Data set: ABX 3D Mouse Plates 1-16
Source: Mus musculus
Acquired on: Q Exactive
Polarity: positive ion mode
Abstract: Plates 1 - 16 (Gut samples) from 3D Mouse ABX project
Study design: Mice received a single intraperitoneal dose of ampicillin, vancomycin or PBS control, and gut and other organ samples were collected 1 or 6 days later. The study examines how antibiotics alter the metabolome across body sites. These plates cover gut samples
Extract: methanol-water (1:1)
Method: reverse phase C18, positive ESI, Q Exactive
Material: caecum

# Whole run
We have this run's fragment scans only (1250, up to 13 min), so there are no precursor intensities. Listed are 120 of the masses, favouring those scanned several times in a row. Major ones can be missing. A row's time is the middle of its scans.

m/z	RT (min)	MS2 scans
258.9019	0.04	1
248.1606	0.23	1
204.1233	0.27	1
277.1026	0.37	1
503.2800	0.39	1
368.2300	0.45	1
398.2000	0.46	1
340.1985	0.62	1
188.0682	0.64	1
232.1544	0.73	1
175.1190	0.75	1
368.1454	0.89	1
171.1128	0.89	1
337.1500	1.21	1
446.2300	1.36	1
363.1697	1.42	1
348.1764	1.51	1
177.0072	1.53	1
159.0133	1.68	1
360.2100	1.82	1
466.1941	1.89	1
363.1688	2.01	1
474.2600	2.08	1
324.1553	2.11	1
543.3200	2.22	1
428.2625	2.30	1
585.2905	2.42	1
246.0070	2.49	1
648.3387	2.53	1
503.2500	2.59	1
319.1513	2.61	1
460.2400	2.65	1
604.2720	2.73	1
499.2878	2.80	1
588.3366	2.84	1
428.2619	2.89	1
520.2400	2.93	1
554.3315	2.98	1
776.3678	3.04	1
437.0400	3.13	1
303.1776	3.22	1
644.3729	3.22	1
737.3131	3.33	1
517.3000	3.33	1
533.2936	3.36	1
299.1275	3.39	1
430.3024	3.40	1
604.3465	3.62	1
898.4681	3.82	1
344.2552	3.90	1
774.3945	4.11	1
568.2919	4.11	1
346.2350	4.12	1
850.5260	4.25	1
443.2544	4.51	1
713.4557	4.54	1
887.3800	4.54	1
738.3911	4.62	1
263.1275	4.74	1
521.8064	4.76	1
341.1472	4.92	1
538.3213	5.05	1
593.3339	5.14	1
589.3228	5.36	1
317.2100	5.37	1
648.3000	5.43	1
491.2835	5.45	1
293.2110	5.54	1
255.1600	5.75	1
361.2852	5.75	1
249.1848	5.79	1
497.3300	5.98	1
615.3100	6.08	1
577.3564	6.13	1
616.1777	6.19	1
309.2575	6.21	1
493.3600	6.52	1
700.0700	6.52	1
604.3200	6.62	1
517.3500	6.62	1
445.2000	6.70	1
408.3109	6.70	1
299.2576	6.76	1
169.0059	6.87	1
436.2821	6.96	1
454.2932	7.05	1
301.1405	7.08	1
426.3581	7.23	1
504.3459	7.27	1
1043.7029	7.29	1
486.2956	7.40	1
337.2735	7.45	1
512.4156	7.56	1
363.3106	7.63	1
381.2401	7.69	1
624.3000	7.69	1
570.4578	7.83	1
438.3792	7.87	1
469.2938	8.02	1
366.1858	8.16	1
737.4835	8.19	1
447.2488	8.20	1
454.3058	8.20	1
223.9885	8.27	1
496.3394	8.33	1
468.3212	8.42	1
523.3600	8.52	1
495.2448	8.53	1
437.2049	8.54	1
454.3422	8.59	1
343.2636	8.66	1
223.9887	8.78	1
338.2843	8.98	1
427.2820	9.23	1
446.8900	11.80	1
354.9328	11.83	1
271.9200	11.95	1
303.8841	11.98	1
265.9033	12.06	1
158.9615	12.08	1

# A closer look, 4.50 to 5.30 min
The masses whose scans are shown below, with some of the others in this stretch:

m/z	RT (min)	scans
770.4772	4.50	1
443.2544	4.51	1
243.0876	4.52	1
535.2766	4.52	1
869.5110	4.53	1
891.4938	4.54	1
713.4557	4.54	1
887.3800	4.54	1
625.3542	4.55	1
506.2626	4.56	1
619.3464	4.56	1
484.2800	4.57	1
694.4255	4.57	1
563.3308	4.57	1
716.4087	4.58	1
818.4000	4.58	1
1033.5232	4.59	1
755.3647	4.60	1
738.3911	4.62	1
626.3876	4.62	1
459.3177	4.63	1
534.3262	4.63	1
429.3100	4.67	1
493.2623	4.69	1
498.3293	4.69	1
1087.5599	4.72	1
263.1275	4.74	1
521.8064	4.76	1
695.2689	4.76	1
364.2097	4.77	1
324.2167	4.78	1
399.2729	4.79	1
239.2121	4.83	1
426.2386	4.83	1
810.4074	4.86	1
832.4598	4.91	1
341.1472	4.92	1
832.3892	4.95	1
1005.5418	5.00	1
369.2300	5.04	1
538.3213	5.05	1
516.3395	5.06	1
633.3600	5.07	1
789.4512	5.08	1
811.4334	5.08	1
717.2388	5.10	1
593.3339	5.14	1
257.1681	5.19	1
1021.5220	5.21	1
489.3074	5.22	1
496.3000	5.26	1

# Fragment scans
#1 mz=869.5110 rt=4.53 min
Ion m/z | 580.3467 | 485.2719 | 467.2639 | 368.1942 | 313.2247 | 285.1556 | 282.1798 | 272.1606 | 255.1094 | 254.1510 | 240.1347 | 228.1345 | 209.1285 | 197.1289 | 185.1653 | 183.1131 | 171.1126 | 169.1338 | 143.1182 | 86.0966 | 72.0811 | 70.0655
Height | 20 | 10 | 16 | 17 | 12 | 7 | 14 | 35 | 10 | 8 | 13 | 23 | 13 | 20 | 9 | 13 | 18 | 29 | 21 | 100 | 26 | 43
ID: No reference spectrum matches. Formula: undetermined. Low-mass fragments fit 171.1126 C8H15N2O2+, 169.1338 C9H17N2O+, 143.1182 C7H15N2O+, 86.0966 C5H12N+, 72.0811 C4H10N+, 70.0655 C4H8N+.

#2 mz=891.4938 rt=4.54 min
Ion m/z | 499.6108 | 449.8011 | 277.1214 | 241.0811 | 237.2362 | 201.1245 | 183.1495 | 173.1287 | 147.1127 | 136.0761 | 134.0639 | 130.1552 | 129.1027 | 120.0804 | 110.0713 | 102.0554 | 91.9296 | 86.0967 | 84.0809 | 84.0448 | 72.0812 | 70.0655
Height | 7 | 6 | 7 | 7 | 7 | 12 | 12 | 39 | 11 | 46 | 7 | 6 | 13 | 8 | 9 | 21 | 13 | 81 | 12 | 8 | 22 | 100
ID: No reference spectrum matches. Formula: undetermined. Low-mass fragments fit 173.1287 C8H17N2O2+, 147.1127 C6H15N2O2+, 136.0761 C8H10NO+, 110.0713 C5H8N3+, 102.0554 C4H8NO2+, 86.0967 C5H12N+, 84.0809 C5H10N+, 84.0448 C4H6NO+, 72.0812 C4H10N+, 70.0655 C4H8N+.

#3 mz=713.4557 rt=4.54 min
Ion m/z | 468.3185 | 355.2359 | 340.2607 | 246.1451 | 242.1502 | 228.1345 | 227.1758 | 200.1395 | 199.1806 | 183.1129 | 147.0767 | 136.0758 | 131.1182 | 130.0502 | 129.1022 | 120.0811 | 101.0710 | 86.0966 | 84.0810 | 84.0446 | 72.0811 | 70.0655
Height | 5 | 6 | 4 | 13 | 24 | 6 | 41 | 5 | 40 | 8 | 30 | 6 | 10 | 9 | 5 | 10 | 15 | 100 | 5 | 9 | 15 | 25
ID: Best ion formula, uncertain: C33H61N8O9+. Estimated probability 0.69.
Peak assignments:
- 355.2359 C18H27N8+
- 340.2607 C18H34N3O3+
- 246.1451 C10H20N3O4+
- 242.1502 C11H20N3O3+
- 228.1345 C10H18N3O3+
- 227.1758 C12H23N2O2+
- 200.1395 C9H18N3O2+
- 199.1806 C11H23N2O+
- 183.1129 C9H15N2O2+
- 147.0767 C5H11N2O3+
- 136.0758 C8H10NO+
- 131.1182 C6H15N2O+
- 130.0502 C5H8NO3+
- 120.0811 C8H10N+
- 101.0710 C4H9N2O+
- 86.0966 C5H12N+
- 84.0810 C5H10N+
- 84.0446 C4H6NO+
- 72.0811 C4H10N+
- 70.0655 C4H8N+

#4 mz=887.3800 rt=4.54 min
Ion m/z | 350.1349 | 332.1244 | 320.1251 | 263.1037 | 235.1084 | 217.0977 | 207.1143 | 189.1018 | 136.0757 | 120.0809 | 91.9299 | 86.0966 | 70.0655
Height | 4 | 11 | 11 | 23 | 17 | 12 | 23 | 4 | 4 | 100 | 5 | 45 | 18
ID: Best ion formula, uncertain: C40H55N8O15+. Estimated probability 0.89.
Peak assignments:
- 350.1349 C16H20N3O6+
- 332.1244 C16H18N3O5+
- 235.1084 C12H15N2O3+
- 217.0977 C12H13N2O2+
- 189.1018 C11H13N2O+
- 136.0757 C8H10NO+
- 120.0809 C8H10N+
- 86.0966 C5H12N+
- 70.0655 C4H8N+

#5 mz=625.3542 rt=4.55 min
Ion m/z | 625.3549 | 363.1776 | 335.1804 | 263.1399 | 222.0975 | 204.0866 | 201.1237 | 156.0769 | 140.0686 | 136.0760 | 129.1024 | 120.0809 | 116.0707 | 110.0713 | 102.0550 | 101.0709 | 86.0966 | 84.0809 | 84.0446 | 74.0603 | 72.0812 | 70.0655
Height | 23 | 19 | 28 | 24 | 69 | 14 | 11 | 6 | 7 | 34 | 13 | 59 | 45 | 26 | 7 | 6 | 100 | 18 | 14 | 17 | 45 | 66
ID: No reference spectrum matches. Formula: undetermined. Low-mass fragments fit 156.0769 C6H10N3O2+, 136.0760 C8H10NO+, 120.0809 C8H10N+, 116.0707 C5H10NO2+, 110.0713 C5H8N3+, 102.0550 C4H8NO2+, 101.0709 C4H9N2O+, 86.0966 C5H12N+, 84.0809 C5H10N+, 84.0446 C4H6NO+, 74.0603 C3H8NO+, 72.0812 C4H10N+, 70.0655 C4H8N+.

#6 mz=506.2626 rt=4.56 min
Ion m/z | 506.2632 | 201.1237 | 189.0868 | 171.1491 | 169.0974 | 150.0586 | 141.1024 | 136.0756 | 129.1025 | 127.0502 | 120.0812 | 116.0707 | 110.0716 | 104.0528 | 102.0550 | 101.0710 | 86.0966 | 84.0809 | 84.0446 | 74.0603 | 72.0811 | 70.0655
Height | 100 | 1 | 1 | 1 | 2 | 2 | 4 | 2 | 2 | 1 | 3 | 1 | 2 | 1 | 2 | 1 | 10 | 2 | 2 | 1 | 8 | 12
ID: Tentatively CC(=O)NCCCCN(CCCNC(=O)CCc1ccc(O)cc1)C(=O)CCc1ccc(O)cc1 (C27H37N3O5, [M+Na]+). Another ion of the same compound would help confirm this. Estimated probability 0.60.
Peak assignments:
- 506.2632 C27H37N3NaO5+ precursor
- 201.1237 C9H17N2O3+
- 189.0868 C7H13N2O4+
- 171.1491 C9H19N2O+
- 169.0974 C8H13N2O2+
- 141.1024 C7H13N2O+
- 136.0756 C8H10NO+
- 127.0502 C5H7N2O2+
- 120.0812 C8H10N+
- 116.0707 C5H10NO2+
- 110.0716 C5H8N3+
- 102.0550 C4H8NO2+
- 101.0710 C4H9N2O+
- 86.0966 C5H12N+
- 84.0809 C5H10N+
- 84.0446 C4H6NO+
- 74.0603 C3H8NO+
- 72.0811 C4H10N+
- 70.0655 C4H8N+

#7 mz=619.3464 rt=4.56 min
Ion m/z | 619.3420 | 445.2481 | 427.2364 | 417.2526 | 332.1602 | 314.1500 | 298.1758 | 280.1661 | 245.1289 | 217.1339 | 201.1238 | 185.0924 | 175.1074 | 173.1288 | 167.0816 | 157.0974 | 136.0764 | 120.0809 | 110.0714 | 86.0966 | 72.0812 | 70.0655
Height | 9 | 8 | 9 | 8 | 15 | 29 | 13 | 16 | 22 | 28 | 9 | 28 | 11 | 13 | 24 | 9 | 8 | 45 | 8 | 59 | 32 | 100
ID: Ion C30H47N6O8+, likely [M+H]+ of C30H46N6O8; structure open. Estimated probability 0.75.
Peak assignments:
- 619.3420 C30H47N6O8+ precursor
- 445.2481 C28H33N2O3+
- 332.1602 C17H22N3O4+
- 314.1500 C17H20N3O3+
- 298.1758 C14H24N3O4+
- 280.1661 C14H22N3O3+
- 245.1289 C14H17N2O2+
- 217.1339 C13H17N2O+
- 201.1238 C9H17N2O3+
- 185.0924 C8H13N2O3+
- 175.1074 C7H15N2O3+
- 173.1288 C8H17N2O2+
- 167.0816 C8H11N2O2+
- 157.0974 C7H13N2O2+
- 136.0764 C8H10NO+
- 120.0809 C8H10N+
- 110.0714 C5H8N3+
- 86.0966 C5H12N+
- 72.0812 C4H10N+
- 70.0655 C4H8N+
Structure candidates for C30H46N6O8 [M+H]+, most likely first:
- CC(C)CC(NC(=O)C(CO)NC(=O)C1CCCN1C(=O)C(N)Cc1ccccc1)C(=O)NC(C(=O)NCC(=O)O)C(C)C (in silico) (10%)
- CCC(C)C(NC(=O)C(CO)NC(=O)C1CCCN1C(=O)C(N)Cc1ccccc1)C(=O)NC(C(=O)NCC(=O)O)C(C)C (in silico) (3%)
- none of these (87%)

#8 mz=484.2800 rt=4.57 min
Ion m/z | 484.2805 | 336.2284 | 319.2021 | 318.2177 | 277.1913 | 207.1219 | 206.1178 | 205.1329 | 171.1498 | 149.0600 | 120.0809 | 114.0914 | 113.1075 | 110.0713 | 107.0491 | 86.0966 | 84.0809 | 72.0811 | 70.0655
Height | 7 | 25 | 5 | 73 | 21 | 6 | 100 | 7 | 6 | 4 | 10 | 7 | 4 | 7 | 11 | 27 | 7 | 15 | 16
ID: Appears at about the same time as scan 6, and the two masses fit one molecule, C27H37N3O5, as [M+Na]+ there and [M+H]+ here. Tentatively CC(=O)NCCCCN(CCCNC(=O)CCc1ccc(O)cc1)C(=O)CCc1ccc(O)cc1 (C27H37N3O5, [M+H]+). Estimated probability 0.64.
Peak assignments:
- 484.2805 C27H38N3O5+ precursor
- 336.2284 C18H30N3O3+
- 319.2021 C18H27N2O3+
- 318.2177 C18H28N3O2+
- 277.1913 C16H25N2O2+
- 206.1178 C12H16NO2+
- 205.1329 C12H17N2O+
- 171.1498 C9H19N2O+
- 149.0600 C9H9O2+
- 120.0809 C8H10N+
- 114.0914 C6H12NO+
- 113.1075 C6H13N2+
- 110.0713 C5H8N3+
- 107.0491 C7H7O+
- 86.0966 C5H12N+
- 84.0809 C5H10N+
- 72.0811 C4H10N+
- 70.0655 C4H8N+
Structure candidates for C27H37N3O5 [M+H]+, most likely first:
- CC(=O)NCCCCN(CCCNC(=O)CCc1ccc(O)cc1)C(=O)CCc1ccc(O)cc1 (64%)
- none of these (36%)

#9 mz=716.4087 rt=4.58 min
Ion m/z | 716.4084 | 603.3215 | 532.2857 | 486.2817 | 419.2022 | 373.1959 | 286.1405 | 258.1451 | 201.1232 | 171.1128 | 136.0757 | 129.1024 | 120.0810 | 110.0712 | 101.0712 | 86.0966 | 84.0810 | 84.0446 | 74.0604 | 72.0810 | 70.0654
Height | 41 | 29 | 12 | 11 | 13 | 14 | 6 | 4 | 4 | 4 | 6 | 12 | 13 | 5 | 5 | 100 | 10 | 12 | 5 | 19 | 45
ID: Ion C32H55N9NaO8+, likely [M+Na]+ of C32H55N9O8; structure open. Another ion of the same compound would help confirm this. Estimated probability 0.83.
Peak assignments:
- 716.4084 C32H55N9NaO8+ precursor
- 603.3215 C26H44N8NaO7+
- 419.2022 C17H28N6NaO5+
- 201.1232 C9H17N2O3+
- 171.1128 C8H15N2O2+
- 136.0757 C8H10NO+
- 120.0810 C8H10N+
- 110.0712 C5H8N3+
- 101.0712 C4H9N2O+
- 86.0966 C5H12N+
- 84.0810 C5H10N+
- 84.0446 C4H6NO+
- 74.0604 C3H8NO+
- 72.0810 C4H10N+
- 70.0654 C4H8N+

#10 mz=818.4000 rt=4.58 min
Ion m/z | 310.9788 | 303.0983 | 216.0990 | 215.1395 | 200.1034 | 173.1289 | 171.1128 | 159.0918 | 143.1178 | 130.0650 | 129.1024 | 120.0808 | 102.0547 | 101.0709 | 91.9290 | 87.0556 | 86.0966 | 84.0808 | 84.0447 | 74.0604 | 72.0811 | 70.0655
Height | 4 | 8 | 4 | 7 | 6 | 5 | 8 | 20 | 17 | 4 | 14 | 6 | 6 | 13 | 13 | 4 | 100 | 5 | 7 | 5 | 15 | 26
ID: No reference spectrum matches. Formula: undetermined. Low-mass fragments fit 171.1128 C8H15N2O2+, 159.0918 C10H11N2+, 143.1178 C7H15N2O+, 120.0808 C8H10N+, 102.0547 C4H8NO2+, 101.0709 C4H9N2O+, 86.0966 C5H12N+, 84.0447 C4H6NO+, 74.0604 C3H8NO+, 72.0811 C4H10N+, 70.0655 C4H8N+.

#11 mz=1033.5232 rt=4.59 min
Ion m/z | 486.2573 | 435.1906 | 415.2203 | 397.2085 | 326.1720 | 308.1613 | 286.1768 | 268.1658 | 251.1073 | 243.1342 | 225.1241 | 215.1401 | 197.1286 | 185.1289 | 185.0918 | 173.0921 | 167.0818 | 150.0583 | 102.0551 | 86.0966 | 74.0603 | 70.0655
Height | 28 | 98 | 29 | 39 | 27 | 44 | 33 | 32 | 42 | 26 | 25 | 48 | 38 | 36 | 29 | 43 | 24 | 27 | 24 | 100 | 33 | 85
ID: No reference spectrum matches. Formula: undetermined. Low-mass fragments fit 173.0921 C7H13N2O3+, 167.0818 C8H11N2O2+, 102.0551 C4H8NO2+, 86.0966 C5H12N+, 74.0603 C3H8NO+, 70.0655 C4H8N+.

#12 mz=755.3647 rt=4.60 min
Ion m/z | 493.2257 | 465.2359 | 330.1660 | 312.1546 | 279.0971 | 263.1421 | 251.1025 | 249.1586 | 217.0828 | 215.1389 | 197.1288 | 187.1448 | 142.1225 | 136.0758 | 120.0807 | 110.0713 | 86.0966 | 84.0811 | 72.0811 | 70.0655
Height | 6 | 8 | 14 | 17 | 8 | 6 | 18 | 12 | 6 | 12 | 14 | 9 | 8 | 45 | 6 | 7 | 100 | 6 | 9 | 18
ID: Ion C34H55N6O11S+, likely [M+H]+ of C34H54N6O11S; structure open. Estimated probability 0.86.
Peak assignments:
- 330.1660 C14H24N3O6+
- 279.0971 C13H15N2O5+
- 251.1025 C12H15N2O4+
- 249.1586 C12H19N5O+•
- 215.1389 C10H19N2O3+
- 197.1288 C10H17N2O2+
- 187.1448 C9H19N2O2+
- 142.1225 C8H16NO+
- 136.0758 C8H10NO+
- 120.0807 C8H10N+
- 110.0713 C5H8N3+
- 86.0966 C5H12N+
- 84.0811 C5H10N+
- 72.0811 C4H10N+
- 70.0655 C4H8N+

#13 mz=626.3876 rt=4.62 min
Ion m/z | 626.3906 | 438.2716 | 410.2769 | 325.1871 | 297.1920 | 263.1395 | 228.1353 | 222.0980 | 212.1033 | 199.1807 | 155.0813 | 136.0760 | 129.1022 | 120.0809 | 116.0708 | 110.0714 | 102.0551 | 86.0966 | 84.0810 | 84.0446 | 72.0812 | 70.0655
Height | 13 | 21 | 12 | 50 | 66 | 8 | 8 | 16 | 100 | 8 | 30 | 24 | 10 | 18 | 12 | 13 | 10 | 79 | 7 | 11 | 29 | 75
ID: Tentatively CCC(C)C(NC(=O)CNC(=O)C(CC(C)C)NC(=O)C1CCCN1)C(=O)NC(C(=O)NCC(=O)NCC(=O)O)C(C)CC or a related isomer (C29H51N7O8, [M+H]+). Estimated probability 0.51.
Peak assignments:
- 626.3906 C29H52N7O8+ precursor
- 438.2716 C21H36N5O5+
- 410.2769 C20H36N5O4+
- 263.1395 C14H19N2O3+
- 228.1353 C10H18N3O3+
- 212.1033 C9H14N3O3+
- 199.1807 C11H23N2O+
- 155.0813 C7H11N2O2+
- 136.0760 C8H10NO+
- 120.0809 C8H10N+
- 116.0708 C5H10NO2+
- 110.0714 C5H8N3+
- 102.0551 C4H8NO2+
- 86.0966 C5H12N+
- 84.0810 C5H10N+
- 84.0446 C4H6NO+
- 72.0812 C4H10N+
- 70.0655 C4H8N+

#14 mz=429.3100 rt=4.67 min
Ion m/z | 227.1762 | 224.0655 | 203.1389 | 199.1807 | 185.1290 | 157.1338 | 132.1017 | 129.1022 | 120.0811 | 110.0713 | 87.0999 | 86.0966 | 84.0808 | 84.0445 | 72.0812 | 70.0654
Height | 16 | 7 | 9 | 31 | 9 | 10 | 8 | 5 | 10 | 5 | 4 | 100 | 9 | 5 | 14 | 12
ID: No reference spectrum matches. Formula candidates: C26H41N2O3+, score 0.16. Low-mass fragments fit 157.1338 C8H17N2O+, 132.1017 C6H14NO2+, 120.0811 C8H10N+, 110.0713 C5H8N3+, 86.0966 C5H12N+, 84.0808 C5H10N+, 72.0812 C4H10N+, 70.0654 C4H8N+.

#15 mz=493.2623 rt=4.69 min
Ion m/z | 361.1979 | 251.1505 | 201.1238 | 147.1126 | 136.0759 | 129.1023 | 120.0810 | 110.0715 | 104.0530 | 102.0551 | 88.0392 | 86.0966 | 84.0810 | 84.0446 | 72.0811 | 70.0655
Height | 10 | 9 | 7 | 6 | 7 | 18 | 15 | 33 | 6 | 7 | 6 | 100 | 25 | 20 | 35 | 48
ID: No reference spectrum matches. Formula candidates: C19H37N6O9+, score 0.16. Low-mass fragments fit 147.1126 C6H15N2O2+, 136.0759 C8H10NO+, 120.0810 C8H10N+, 110.0715 C5H8N3+, 102.0551 C4H8NO2+, 88.0392 C3H6NO2+, 86.0966 C5H12N+, 84.0810 C5H10N+, 84.0446 C4H6NO+, 72.0811 C4H10N+, 70.0655 C4H8N+.

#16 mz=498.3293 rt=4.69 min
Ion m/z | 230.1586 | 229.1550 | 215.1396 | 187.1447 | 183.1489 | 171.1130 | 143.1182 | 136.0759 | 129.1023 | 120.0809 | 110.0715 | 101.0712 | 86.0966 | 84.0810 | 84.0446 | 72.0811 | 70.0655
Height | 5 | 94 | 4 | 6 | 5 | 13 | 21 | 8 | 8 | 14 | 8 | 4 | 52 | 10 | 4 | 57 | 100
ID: Tentatively CCC(C)C(N)C(=O)NC(C(=O)N1CCCC1C(=O)NC(C(=O)NC(C)C(=O)O)C(C)C)C(C)C or a related isomer (C24H43N5O6, [M+H]+). Estimated probability 0.51. Likely class: Polypeptides.
Peak assignments:
- 229.1550 C11H21N2O3+
- 215.1396 C10H19N2O3+
- 187.1447 C9H19N2O2+
- 183.1489 C10H19N2O+
- 171.1130 C8H15N2O2+
- 143.1182 C7H15N2O+
- 136.0759 C8H10NO+
- 120.0809 C8H10N+
- 110.0715 C5H8N3+
- 101.0712 C4H9N2O+
- 86.0966 C5H12N+
- 84.0810 C5H10N+
- 84.0446 C4H6NO+
- 72.0811 C4H10N+
- 70.0655 C4H8N+

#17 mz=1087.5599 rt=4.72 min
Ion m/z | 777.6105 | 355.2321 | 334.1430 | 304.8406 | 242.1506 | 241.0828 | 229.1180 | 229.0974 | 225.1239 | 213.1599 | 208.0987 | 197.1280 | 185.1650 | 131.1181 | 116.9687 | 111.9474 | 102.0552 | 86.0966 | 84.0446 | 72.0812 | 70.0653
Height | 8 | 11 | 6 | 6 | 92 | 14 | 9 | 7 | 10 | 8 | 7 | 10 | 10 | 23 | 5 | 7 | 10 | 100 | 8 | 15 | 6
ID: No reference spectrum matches. Formula: undetermined. Low-mass fragments fit 131.1181 C6H15N2O+, 102.0552 C4H8NO2+, 86.0966 C5H12N+, 84.0446 C4H6NO+, 72.0812 C4H10N+, 70.0653 C4H8N+.

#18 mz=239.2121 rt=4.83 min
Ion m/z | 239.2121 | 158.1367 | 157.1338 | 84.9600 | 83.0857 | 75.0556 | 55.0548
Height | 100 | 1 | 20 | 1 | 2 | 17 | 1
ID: Ion C14H27N2O+, likely [M+H]+ of C14H26N2O; structure open. Estimated probability 0.96.
Peak assignments:
- 239.2121 C14H27N2O+ precursor
- 157.1338 C8H17N2O+ loss of C6H10
- 83.0857 C6H11+
- 75.0556 C2H7N2O+
- 55.0548 C4H7+

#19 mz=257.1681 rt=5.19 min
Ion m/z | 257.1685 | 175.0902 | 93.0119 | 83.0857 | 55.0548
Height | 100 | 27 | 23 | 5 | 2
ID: Ion C13H25N2OS+, likely [M+H]+ of C13H24N2OS; structure open. Estimated probability 0.98.
Peak assignments:
- 257.1685 C13H25N2OS+ precursor
- 175.0902 C7H15N2OS+ loss of C6H10
- 83.0857 C6H11+
- 55.0548 C4H7+

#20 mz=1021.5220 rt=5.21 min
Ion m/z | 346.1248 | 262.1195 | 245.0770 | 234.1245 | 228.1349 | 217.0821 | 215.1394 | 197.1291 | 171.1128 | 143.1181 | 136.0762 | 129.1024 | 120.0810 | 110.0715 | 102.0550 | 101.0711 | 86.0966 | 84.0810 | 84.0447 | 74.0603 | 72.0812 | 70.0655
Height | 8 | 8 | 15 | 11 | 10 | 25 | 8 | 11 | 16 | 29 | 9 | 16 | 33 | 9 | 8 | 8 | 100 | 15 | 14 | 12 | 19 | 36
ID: Best ion formula, uncertain: C46H73N10O16+. Estimated probability 0.69.
Peak assignments:
- 346.1248 C13H20N3O8+
- 262.1195 C13H16N3O3+
- 245.0770 C9H13N2O6+
- 234.1245 C12H16N3O2+
- 228.1349 C10H18N3O3+
- 217.0821 C8H13N2O5+
- 215.1394 C10H19N2O3+
- 197.1291 C10H17N2O2+
- 171.1128 C8H15N2O2+
- 143.1181 C7H15N2O+
- 136.0762 C8H10NO+
- 120.0810 C8H10N+
- 110.0715 C5H8N3+
- 102.0550 C4H8NO2+
- 101.0711 C4H9N2O+
- 86.0966 C5H12N+
- 84.0810 C5H10N+
- 84.0447 C4H6NO+
- 74.0603 C3H8NO+
- 72.0812 C4H10N+
- 70.0655 C4H8N+

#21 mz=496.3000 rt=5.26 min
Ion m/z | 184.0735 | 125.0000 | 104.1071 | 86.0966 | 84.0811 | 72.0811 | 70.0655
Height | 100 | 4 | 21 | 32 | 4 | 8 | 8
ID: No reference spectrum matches. Formula: undetermined. Low-mass fragments fit 104.1071 C5H14NO+, 86.0966 C5H12N+, 72.0811 C4H10N+, 70.0655 C4H8N+.

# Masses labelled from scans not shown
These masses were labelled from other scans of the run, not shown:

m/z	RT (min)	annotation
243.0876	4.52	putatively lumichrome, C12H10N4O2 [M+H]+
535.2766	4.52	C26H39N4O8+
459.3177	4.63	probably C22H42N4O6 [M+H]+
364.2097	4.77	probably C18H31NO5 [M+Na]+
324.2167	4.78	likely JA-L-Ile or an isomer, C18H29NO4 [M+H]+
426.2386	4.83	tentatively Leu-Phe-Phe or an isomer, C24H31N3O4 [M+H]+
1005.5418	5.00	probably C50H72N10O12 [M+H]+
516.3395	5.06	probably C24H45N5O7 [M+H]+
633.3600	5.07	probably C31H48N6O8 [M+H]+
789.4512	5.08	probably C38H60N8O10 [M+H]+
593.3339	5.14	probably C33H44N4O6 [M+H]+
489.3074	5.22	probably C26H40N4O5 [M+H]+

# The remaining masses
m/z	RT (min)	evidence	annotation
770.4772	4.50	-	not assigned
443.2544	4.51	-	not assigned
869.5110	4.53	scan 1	not assigned
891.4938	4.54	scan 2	not assigned
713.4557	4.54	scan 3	tentatively C33H61N8O9+
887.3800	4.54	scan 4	tentatively C40H55N8O15+
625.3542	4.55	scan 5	not assigned
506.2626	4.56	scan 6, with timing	probably [M+Na]+ of the molecule that gives 484.2800 (C27H37N3O5)
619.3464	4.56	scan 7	probably C30H46N6O8 [M+H]+
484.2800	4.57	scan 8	tentatively CC(=O)NCCCCN(CCCNC(=O)CCc1ccc(O)cc1)C(=O)CCc1ccc(O)cc1, C27H37N3O5 [M+H]+
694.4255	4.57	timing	probably [M+H]+ of the molecule that gives 716.4087 (C32H55N9O8)
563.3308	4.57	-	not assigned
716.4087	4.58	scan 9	probably C32H55N9O8 [M+Na]+
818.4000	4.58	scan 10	not assigned
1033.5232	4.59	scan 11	not assigned
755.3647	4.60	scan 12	probably C34H54N6O11S [M+H]+
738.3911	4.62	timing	probably [M+2Na-H]+ of the molecule that gives 716.4087 (C32H55N9O8)
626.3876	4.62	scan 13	tentatively CCC(C)C(NC(=O)CNC(=O)C(CC(C)C)NC(=O)C1CCCN1)C(=O)NC(C(=O)NCC(=O)NCC(=O)O)C(C)CC or an isomer, C29H51N7O8 [M+H]+
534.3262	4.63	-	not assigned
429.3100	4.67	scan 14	not assigned
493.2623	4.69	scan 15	not assigned
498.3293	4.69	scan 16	tentatively CCC(C)C(N)C(=O)NC(C(=O)N1CCCC1C(=O)NC(C(=O)NC(C)C(=O)O)C(C)C)C(C)C or an isomer, C24H43N5O6 [M+H]+
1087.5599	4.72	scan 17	not assigned
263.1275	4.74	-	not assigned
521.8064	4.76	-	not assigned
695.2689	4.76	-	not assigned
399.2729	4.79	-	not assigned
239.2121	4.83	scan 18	probably C14H26N2O [M+H]+
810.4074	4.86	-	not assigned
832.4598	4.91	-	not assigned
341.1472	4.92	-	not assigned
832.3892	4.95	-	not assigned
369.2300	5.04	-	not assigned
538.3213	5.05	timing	probably [M+Na]+ of the molecule that gives 516.3395 (C24H45N5O7)
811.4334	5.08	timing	probably [M+Na]+ of the molecule that gives 789.4512 (C38H60N8O10)
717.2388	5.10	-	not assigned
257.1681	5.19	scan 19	probably C13H24N2OS [M+H]+
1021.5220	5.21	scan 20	tentatively C46H73N10O16+
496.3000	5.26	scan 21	not assigned

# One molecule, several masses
- At 4.57 min, 2 masses probably come from one molecule, tentatively CC(=O)NCCCCN(CCCNC(=O)CCc1ccc(O)cc1)C(=O)CCc1ccc(O)cc1 (C27H37N3O5): 484.2800 [M+H]+ and 506.2626 [M+Na]+.
- At 4.58 min, 3 masses probably come from one molecule, C32H55N9O8: 716.4087 [M+Na]+, 694.4255 [M+H]+ and 738.3911 [M+2Na-H]+.
- At 5.06 min, 2 masses probably come from one molecule, C24H45N5O7: 516.3395 [M+H]+ and 538.3213 [M+Na]+.
- At 5.08 min, 2 masses probably come from one molecule, C38H60N8O10: 789.4512 [M+H]+ and 811.4334 [M+Na]+.